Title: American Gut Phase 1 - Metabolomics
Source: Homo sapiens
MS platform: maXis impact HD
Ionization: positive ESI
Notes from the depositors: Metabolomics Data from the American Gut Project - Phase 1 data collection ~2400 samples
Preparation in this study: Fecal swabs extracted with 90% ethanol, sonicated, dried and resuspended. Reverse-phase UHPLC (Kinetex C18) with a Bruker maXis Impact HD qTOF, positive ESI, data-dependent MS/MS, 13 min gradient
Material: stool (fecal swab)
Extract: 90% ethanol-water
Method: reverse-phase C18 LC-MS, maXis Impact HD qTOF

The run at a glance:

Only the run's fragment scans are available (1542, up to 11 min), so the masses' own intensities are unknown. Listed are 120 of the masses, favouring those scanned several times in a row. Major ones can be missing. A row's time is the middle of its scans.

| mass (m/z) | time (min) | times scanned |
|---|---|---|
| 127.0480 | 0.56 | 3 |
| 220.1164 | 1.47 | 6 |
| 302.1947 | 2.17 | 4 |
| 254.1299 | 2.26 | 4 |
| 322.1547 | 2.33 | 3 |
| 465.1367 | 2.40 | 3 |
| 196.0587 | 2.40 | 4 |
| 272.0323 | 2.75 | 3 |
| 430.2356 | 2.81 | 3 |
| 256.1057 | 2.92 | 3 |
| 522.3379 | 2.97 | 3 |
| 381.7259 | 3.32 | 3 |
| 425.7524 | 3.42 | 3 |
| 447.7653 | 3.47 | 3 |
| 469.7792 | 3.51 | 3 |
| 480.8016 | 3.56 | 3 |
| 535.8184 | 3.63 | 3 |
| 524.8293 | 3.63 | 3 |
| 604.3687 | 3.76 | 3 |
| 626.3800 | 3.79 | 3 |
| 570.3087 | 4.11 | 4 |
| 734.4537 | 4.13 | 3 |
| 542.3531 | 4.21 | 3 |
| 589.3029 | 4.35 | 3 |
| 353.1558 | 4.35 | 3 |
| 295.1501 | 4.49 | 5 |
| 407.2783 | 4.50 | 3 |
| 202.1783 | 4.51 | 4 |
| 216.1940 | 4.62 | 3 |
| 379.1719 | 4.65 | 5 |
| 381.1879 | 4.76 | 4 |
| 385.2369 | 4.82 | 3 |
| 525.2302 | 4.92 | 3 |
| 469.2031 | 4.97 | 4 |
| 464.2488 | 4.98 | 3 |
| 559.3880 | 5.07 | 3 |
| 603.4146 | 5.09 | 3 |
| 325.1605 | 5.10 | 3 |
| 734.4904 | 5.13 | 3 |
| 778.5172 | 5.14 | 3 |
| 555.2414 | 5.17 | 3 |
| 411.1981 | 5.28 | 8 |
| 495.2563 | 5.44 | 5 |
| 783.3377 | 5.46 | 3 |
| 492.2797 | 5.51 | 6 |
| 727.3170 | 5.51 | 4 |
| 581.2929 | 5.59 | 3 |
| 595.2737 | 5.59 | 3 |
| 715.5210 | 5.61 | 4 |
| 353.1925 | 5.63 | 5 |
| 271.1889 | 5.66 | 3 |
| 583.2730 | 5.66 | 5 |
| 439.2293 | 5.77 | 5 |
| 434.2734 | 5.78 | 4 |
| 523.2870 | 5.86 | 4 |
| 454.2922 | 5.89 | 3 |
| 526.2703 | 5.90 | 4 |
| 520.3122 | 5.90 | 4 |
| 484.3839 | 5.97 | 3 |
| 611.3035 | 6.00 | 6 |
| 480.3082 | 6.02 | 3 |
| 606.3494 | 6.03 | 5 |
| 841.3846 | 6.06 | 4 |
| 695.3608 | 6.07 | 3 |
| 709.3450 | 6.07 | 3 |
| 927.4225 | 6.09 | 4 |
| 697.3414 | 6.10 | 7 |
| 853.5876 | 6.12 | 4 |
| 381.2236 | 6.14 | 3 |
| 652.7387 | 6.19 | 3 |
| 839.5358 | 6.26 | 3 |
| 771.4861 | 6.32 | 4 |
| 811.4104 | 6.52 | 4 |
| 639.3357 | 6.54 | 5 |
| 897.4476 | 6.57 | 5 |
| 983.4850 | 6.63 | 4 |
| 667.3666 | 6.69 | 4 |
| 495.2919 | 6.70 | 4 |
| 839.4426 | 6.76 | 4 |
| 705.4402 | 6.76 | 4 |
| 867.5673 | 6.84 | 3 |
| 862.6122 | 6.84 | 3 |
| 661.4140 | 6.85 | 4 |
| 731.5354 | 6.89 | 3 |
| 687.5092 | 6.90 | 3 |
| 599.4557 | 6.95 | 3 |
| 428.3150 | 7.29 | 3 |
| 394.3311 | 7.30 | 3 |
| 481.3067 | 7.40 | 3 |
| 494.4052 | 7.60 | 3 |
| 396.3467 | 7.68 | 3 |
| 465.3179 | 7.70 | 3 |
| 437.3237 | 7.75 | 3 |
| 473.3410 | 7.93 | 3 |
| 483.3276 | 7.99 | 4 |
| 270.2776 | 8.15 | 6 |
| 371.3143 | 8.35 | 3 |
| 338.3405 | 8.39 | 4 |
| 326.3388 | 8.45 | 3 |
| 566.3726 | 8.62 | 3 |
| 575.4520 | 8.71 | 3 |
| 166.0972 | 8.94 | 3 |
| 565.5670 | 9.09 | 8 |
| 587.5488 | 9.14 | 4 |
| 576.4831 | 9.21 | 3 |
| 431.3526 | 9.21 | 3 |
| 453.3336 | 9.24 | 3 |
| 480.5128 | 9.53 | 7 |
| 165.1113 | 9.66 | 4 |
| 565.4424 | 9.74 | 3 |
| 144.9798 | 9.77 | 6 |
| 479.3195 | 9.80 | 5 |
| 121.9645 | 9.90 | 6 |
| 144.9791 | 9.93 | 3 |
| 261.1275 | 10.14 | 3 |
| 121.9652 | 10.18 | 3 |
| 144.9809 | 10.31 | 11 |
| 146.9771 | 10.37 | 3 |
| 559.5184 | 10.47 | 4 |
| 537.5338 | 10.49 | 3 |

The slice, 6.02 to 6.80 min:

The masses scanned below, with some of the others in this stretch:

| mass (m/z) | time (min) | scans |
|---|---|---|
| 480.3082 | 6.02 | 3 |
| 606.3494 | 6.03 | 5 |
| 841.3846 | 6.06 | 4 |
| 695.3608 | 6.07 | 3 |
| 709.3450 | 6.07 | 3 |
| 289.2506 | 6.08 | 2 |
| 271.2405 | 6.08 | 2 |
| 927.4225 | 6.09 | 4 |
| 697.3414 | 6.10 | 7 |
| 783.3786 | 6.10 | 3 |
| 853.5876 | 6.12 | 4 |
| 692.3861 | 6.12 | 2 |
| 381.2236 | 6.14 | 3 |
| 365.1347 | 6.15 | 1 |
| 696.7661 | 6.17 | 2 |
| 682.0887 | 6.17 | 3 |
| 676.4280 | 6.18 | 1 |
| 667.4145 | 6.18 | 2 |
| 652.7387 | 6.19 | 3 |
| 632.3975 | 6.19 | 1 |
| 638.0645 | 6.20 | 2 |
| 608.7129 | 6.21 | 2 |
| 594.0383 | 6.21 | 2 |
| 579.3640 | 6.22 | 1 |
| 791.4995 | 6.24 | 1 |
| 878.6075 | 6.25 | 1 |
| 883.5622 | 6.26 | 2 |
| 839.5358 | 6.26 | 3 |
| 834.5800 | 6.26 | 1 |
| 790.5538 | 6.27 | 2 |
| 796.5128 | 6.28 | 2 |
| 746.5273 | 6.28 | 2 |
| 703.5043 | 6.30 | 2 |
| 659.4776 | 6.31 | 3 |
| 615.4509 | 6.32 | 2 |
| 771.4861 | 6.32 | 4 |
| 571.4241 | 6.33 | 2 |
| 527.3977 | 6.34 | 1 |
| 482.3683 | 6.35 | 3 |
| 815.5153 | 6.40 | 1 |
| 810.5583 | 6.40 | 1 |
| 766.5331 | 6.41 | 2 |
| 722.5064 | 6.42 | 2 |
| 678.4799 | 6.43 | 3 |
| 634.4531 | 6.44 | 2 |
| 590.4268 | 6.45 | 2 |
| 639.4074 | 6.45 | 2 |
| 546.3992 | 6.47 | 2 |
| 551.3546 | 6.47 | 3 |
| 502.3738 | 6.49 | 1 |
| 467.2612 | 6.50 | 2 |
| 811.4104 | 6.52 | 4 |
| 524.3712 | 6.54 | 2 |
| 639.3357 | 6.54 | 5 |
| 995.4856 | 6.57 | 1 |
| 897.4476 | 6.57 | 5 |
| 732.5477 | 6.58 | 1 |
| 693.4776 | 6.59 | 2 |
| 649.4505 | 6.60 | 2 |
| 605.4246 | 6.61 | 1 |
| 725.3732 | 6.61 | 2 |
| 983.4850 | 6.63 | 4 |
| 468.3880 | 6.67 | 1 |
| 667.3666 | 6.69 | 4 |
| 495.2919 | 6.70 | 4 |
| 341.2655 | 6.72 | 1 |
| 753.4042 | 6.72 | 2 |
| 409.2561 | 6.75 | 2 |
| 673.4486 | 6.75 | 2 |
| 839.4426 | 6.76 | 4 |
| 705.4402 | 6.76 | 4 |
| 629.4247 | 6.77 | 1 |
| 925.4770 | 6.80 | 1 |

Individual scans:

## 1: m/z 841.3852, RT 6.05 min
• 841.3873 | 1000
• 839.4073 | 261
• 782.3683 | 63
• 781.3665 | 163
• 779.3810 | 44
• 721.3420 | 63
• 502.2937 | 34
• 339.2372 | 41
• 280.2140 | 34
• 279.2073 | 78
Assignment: Best ion formula, uncertain: C39H62NaO18+. Another ion of the same compound would help confirm this.
Annotated peaks:
- 339.2372 = C16H35O7+
- 502.2937 = C29H42O7+•
- 779.3810 = C38H60NaO15+ (loss of CH2O3)
- 781.3665 = C39H57O16+
- 841.3873 = precursor

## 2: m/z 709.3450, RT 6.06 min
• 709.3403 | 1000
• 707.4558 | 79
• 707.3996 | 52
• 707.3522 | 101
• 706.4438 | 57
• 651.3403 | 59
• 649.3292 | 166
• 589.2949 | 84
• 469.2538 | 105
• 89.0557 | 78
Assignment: Best ion formula, uncertain: C34H54NaO14+. A better scan would help confirm this.

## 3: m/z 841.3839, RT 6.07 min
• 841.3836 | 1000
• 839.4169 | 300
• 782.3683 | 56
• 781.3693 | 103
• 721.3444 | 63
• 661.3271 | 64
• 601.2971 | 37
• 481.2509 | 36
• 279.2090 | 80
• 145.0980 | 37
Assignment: Best ion formula, uncertain: C39H62NaO18+. Another ion of the same compound would help confirm this.

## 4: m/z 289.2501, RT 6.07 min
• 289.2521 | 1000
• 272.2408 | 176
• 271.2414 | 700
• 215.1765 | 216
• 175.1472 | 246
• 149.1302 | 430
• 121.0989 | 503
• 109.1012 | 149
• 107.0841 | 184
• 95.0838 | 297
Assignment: Small ions: 109.1012 C8H13+.

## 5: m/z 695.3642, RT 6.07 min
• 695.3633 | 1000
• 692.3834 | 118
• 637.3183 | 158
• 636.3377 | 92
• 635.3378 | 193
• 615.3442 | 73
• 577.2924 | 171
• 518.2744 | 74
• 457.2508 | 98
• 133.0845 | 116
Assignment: Best ion formula, uncertain: C34H56NaO13+. A better scan would help confirm this.

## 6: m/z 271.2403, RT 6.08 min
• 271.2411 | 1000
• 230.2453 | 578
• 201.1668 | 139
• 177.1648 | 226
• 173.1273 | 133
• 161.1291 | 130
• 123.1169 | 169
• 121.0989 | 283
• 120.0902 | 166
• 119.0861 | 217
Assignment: The ion is C20H31+. A better scan would help confirm this.

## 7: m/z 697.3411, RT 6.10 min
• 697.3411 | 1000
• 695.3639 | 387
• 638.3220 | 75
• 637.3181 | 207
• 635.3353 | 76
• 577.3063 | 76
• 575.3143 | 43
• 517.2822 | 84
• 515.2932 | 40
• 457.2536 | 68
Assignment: Best ion formula, uncertain: C33H54NaO14+. A better scan would help confirm this.
Annotated peaks:
- 457.2536 = C25H38NaO6+
- 517.2822 = C22H45O13+
- 575.3143 = C30H48NaO9+
- 635.3353 = C32H52NaO11+ (loss of CH2O3)
- 637.3181 = C31H50NaO12+ (loss of C2H4O2)
- 697.3411 = precursor

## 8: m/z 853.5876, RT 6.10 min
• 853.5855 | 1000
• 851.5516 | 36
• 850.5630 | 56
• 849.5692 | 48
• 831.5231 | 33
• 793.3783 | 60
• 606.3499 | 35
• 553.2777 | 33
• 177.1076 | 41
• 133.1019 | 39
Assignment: Best ion formula, uncertain: C42H86NaO15+. Another ion of the same compound would help confirm this.

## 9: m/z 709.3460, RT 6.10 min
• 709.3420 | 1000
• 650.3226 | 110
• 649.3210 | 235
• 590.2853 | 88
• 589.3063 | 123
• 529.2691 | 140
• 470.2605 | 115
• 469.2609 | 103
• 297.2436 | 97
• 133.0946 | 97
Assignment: Losses from the precursor: C2H4O2 to 649.3210.

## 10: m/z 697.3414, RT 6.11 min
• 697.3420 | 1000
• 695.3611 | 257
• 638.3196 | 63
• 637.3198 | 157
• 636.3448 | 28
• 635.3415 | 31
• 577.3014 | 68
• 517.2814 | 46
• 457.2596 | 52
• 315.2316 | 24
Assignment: Best ion formula, uncertain: C33H54NaO14+. A better scan would help confirm this.

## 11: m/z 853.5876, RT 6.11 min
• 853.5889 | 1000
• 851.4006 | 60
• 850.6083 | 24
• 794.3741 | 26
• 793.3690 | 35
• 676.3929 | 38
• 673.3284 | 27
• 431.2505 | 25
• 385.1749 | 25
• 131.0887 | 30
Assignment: Best ion formula, uncertain: C42H86NaO15+. Another ion of the same compound would help confirm this.

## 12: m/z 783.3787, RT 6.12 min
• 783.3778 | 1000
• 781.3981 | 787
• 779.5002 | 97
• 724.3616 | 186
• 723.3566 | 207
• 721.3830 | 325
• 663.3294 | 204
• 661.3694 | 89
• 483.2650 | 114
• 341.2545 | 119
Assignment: Losses from the precursor: C2H4O2 to 723.3566.

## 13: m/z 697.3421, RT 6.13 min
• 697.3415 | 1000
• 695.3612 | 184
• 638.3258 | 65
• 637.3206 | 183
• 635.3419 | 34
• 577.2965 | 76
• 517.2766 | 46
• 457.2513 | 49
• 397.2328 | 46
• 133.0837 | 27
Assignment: Best ion formula, uncertain: C33H54NaO14+. A better scan would help confirm this.
Annotated peaks:
- 397.2328 = C23H34NaO4+
- 517.2766 = C27H42NaO8+
- 635.3419 = C32H52NaO11+ (loss of CH2O3)
- 697.3415 = precursor

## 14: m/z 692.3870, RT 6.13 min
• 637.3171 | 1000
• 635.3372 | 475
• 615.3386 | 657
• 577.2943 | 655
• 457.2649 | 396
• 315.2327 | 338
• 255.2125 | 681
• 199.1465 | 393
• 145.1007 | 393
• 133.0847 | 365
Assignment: Best ion formula, uncertain: C33H58NO14+. A better scan would help confirm this.

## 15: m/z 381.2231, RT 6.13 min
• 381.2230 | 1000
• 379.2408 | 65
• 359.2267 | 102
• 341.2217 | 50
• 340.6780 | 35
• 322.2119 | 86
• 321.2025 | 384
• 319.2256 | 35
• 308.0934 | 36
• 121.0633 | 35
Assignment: Best ion formula, uncertain: C19H34NaO6+. A better scan would help confirm this.
Annotated peaks:
- 319.2256 = C18H32NaO3+ (loss of CH2O3)
- 321.2025 = C17H30NaO4+ (loss of C2H4O2)
- 381.2230 = precursor

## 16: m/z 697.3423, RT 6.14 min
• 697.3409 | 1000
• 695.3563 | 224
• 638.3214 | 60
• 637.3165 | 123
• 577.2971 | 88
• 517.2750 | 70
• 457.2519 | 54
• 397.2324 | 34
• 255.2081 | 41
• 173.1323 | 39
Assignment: Best ion formula, uncertain: C33H54NaO14+. A better scan would help confirm this.
Annotated peaks:
- 173.1323 = C13H17+
- 397.2324 = C23H34NaO4+
- 517.2750 = C27H42NaO8+
- 637.3165 = C31H50NaO12+ (loss of C2H4O2)
- 697.3409 = precursor

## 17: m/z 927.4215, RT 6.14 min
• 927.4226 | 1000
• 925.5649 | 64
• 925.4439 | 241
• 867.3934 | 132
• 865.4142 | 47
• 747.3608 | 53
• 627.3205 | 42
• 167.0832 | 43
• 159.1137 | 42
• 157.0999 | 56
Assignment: Best ion formula, uncertain: C43H68NaO20+. A better scan would help confirm this.
Annotated peaks:
- 157.0999 = C12H13+
- 865.4142 = C42H66NaO17+ (loss of CH2O3)
- 867.3934 = C41H64NaO18+ (loss of C2H4O2)
- 927.4226 = precursor

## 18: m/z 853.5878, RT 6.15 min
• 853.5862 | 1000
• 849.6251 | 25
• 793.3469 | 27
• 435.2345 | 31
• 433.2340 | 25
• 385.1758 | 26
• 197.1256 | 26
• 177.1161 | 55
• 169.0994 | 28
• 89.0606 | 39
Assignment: Best ion formula, uncertain: C42H86NaO15+. Another ion of the same compound would help confirm this.

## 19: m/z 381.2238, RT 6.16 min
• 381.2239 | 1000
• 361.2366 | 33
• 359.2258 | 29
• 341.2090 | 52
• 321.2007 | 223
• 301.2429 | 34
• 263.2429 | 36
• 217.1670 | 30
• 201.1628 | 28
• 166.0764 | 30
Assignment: Best ion formula, uncertain: C19H34NaO6+. A better scan would help confirm this.

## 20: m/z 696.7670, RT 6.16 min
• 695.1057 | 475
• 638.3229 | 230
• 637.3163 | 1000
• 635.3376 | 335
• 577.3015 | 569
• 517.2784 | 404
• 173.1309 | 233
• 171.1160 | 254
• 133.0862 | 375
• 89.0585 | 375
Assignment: Small ions: 171.1160 C13H15+, 89.0585 C4H9O2+. Often a marker: 89.0585 (polyethylene glycol unit); isomers are possible.

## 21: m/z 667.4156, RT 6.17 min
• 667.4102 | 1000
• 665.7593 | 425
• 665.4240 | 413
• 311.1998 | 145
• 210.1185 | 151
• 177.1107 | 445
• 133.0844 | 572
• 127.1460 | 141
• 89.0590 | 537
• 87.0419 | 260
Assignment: Small ions: 89.0590 C4H9O2+. Often a marker: 89.0590 (polyethylene glycol unit); isomers are possible.

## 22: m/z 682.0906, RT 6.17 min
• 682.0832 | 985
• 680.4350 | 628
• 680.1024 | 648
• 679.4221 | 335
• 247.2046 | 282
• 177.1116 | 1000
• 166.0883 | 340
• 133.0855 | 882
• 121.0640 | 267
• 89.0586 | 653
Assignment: Small ions: 89.0586 C4H9O2+. Often a marker: 89.0586 (polyethylene glycol unit); isomers are possible.

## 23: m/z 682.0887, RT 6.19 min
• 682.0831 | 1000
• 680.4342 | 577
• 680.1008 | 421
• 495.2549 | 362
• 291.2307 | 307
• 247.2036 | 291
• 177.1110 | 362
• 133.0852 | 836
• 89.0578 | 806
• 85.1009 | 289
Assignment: Small ions: 85.1009 C6H13+.

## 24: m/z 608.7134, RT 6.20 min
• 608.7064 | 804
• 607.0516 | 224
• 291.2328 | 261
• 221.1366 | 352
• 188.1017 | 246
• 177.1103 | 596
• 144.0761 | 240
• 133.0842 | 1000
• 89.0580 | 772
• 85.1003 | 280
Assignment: Small ions: 144.0761 C5H10N3O2+, 85.1003 C6H13+.

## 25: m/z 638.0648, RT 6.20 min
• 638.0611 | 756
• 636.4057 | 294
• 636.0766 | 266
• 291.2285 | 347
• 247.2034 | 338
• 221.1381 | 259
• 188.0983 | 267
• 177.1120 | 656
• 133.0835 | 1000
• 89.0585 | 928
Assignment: Small ions: 89.0585 C4H9O2+. Often a marker: 89.0585 (polyethylene glycol unit); isomers are possible.

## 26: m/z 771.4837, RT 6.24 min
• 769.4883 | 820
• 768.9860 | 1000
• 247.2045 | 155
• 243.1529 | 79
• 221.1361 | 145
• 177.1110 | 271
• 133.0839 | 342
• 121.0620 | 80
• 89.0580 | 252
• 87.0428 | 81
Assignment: Best ion formula, uncertain: C39H72NaO13+. A better scan would help confirm this.

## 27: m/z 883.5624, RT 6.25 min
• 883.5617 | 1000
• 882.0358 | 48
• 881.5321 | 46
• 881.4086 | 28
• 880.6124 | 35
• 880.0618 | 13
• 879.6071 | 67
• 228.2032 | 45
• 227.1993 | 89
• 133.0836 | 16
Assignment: [M+Na]+ of C42H84O17; a weak lead is CCCCCCCCCCCC(=O)OCCOCCOCCOCCOCCOCCOCCOCCOCCOCCOCCOCCOCCOCCOCCO or something close to it.

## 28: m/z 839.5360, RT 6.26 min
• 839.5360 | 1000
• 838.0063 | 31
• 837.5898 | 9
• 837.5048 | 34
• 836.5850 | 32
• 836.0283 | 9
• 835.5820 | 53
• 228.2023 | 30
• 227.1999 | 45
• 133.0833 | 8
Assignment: Best ion formula, uncertain: C40H80NaO16+.

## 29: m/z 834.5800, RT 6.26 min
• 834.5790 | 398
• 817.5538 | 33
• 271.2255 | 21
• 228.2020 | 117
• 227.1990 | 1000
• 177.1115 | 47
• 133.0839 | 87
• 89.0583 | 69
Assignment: [M+NH4]+ of C40H80O16; probably CCCCCCCCCCCC(=O)OCCOCCOCCOCCOCCOCCOCCOCCOCCOCCOCCOCCOCCOCCO or a near isomer. Class: Fatty Acyls.
Annotated peaks:
- 177.1115 = C8H17O4+
- 227.1990 = C14H27O2+
- 834.5790 = precursor

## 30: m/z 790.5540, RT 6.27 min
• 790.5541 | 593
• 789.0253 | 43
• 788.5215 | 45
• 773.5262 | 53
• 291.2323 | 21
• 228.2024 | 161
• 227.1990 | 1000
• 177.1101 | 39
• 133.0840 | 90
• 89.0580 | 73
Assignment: [M+NH4]+ of C38H76O15; probably CCCCCCCCCCCC(=O)OCCOCCOCCOCCOCCOCCOCCOCCOCCOCCOCCOCCOCCO or a near isomer. Class: Fatty Acyls.
Annotated peaks:
- 227.1990 = C14H27O2+
- 773.5262 = C38H77O15+ (loss of NH3)
- 790.5541 = precursor

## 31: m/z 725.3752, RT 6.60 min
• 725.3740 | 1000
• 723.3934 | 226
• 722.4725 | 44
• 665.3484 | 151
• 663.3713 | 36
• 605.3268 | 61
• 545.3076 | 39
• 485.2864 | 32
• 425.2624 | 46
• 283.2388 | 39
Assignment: Best ion formula, uncertain: C35H58NaO14+. A better scan would help confirm this.
Annotated peaks:
- 485.2864 = C27H42NaO6+
- 545.3076 = C29H46NaO8+
- 605.3268 = C31H50NaO10+
- 663.3713 = C34H56NaO11+ (loss of CH2O3)
- 665.3484 = C33H54NaO12+ (loss of C2H4O2)
- 725.3740 = precursor

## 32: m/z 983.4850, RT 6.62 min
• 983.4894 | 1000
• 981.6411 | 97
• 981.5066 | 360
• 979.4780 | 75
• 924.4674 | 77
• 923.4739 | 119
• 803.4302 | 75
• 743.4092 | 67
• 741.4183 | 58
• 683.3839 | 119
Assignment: Unassigned.

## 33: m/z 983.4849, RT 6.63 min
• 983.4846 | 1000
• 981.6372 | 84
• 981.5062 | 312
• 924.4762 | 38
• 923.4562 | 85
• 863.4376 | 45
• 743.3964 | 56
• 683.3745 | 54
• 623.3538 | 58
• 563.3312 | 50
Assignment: Best ion formula, uncertain: C47H76NaO20+. A better scan would help confirm this.

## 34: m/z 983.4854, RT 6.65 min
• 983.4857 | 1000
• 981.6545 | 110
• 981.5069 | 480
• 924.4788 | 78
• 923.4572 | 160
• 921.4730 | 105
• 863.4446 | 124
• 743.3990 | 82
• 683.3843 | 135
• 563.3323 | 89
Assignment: Best ion formula, uncertain: C47H76NaO20+. A better scan would help confirm this.
Annotated peaks:
- 563.3323 = C33H48NaO6+
- 863.4446 = C45H67O16+
- 921.4730 = C44H73O20+ (loss of C3H3Na)
- 923.4572 = C45H72NaO18+ (loss of C2H4O2)
- 983.4857 = precursor

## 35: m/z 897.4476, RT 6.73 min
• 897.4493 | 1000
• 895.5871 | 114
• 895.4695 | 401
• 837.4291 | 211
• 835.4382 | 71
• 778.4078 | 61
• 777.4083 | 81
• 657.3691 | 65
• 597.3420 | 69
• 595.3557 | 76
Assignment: Best ion formula, uncertain: C43H70NaO18+. A better scan would help confirm this.
Annotated peaks:
- 595.3557 = C34H52NaO7+
- 777.4083 = C41H61O14+
- 835.4382 = C42H68NaO15+ (loss of CH2O3)
- 837.4291 = C43H65O16+
- 897.4493 = precursor

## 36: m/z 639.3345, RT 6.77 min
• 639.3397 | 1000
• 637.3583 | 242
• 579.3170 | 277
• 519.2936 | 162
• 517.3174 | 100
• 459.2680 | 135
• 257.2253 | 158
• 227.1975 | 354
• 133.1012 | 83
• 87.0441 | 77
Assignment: Losses from the precursor: C6H12O6 to 459.2680. Small ions: 133.1012 C10H13+, 87.0441 C4H7O2+.

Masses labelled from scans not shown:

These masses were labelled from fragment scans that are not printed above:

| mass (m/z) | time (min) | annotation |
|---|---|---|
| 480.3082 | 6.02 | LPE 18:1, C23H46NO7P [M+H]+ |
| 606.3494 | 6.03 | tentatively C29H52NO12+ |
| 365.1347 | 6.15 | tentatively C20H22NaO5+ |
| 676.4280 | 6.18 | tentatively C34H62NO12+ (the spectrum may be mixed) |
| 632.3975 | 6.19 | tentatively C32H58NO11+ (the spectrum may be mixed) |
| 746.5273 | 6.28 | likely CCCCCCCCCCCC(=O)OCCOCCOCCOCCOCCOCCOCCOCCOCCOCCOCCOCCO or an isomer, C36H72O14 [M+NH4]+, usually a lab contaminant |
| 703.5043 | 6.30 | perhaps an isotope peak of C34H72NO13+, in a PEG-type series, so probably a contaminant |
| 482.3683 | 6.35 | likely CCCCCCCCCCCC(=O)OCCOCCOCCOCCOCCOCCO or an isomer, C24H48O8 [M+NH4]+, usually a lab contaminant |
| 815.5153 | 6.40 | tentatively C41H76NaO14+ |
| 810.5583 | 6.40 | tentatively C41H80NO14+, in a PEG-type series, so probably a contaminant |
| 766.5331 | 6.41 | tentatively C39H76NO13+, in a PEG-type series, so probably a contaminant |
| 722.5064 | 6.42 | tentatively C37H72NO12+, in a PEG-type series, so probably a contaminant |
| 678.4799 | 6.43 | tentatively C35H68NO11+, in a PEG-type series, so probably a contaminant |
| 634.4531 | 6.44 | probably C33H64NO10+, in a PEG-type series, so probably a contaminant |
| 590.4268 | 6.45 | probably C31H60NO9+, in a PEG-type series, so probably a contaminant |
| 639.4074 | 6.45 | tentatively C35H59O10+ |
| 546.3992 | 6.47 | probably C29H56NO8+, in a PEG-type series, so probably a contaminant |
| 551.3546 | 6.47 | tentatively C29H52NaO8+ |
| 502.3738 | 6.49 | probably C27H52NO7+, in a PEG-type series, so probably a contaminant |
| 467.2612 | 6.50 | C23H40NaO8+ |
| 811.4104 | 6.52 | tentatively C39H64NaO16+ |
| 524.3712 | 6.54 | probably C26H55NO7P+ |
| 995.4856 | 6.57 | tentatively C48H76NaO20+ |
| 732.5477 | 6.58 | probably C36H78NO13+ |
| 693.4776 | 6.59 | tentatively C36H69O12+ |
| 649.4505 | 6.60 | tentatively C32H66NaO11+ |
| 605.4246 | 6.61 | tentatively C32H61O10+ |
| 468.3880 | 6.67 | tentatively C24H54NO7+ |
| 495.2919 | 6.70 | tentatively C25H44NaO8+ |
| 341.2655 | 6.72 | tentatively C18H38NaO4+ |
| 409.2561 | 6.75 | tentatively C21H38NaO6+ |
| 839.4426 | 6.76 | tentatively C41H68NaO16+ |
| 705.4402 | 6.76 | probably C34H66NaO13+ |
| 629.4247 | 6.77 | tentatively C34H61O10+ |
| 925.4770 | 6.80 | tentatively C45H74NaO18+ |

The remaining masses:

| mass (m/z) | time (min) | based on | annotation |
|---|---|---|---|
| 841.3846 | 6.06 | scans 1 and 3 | tentatively C39H62NaO18+ |
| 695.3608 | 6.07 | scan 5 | tentatively C34H56NaO13+ |
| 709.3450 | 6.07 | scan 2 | tentatively C34H54NaO14+ |
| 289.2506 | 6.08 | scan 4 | unassigned |
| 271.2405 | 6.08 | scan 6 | probably C20H31+ |
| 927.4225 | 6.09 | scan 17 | tentatively C43H68NaO20+ |
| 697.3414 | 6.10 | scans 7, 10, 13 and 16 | tentatively C33H54NaO14+ |
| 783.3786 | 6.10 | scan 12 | unassigned |
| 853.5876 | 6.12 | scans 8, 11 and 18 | tentatively C42H86NaO15+ |
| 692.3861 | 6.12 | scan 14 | tentatively C33H58NO14+ |
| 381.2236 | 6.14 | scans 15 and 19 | tentatively C19H34NaO6+ |
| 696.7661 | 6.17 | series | probably an ethoxylated polymer, in a series with steps of C2H4O |
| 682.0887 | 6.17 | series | probably an ethoxylated polymer, in a series with steps of C2H4O |
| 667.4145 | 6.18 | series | probably an ethoxylated polymer, in a series with steps of C2H4O |
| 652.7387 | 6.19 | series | probably an ethoxylated polymer, in a series with steps of C2H4O |
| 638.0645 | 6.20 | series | probably an ethoxylated polymer, in a series with steps of C2H4O |
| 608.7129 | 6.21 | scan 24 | unassigned |
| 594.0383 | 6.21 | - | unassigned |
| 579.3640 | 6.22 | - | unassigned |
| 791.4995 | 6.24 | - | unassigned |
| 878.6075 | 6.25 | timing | probably [M+NH4]+ of the molecule that gives 883.5622 (C42H84O17), usually a lab contaminant |
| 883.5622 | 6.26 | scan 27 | tentatively CCCCCCCCCCCC(=O)OCCOCCOCCOCCOCCOCCOCCOCCOCCOCCOCCOCCOCCOCCOCCO or an isomer, C42H84O17 [M+Na]+, usually a lab contaminant |
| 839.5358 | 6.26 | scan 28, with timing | probably [M+Na]+ of the molecule that gives 834.5800 (C40H80O16), usually a lab contaminant |
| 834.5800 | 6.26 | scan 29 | likely CCCCCCCCCCCC(=O)OCCOCCOCCOCCOCCOCCOCCOCCOCCOCCOCCOCCOCCOCCO or an isomer, C40H80O16 [M+NH4]+, usually a lab contaminant |
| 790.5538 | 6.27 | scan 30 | likely CCCCCCCCCCCC(=O)OCCOCCOCCOCCOCCOCCOCCOCCOCCOCCOCCOCCOCCO or an isomer, C38H76O15 [M+NH4]+, usually a lab contaminant |
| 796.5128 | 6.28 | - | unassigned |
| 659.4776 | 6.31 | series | probably an ethoxylated polymer, in a series with steps of C2H4O |
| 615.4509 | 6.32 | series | probably an ethoxylated polymer, in a series with steps of C2H4O |
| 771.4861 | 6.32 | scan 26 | tentatively C39H72NaO13+ |
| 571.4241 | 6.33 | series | probably an ethoxylated polymer, in a series with steps of C2H4O |
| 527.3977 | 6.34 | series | probably an ethoxylated polymer, in a series with steps of C2H4O |
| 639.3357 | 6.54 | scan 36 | unassigned |
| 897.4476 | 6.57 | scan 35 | tentatively C43H70NaO18+ |
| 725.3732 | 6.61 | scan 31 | tentatively C35H58NaO14+ |
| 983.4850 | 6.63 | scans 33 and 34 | tentatively C47H76NaO20+ |
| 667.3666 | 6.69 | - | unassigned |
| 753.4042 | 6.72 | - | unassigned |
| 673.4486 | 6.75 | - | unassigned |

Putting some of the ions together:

- At 6.26 min, 2 masses probably come from one molecule, tentatively CCCCCCCCCCCC(=O)OCCOCCOCCOCCOCCOCCOCCOCCOCCOCCOCCOCCOCCOCCOCCO or an isomer (C42H84O17), usually a lab contaminant: 883.5622 [M+Na]+ and 878.6075 [M+NH4]+.
- At 6.26 min, 2 masses probably come from one molecule, likely CCCCCCCCCCCC(=O)OCCOCCOCCOCCOCCOCCOCCOCCOCCOCCOCCOCCOCCOCCO or an isomer (C40H80O16), usually a lab contaminant: 834.5800 [M+NH4]+ and 839.5358 [M+Na]+.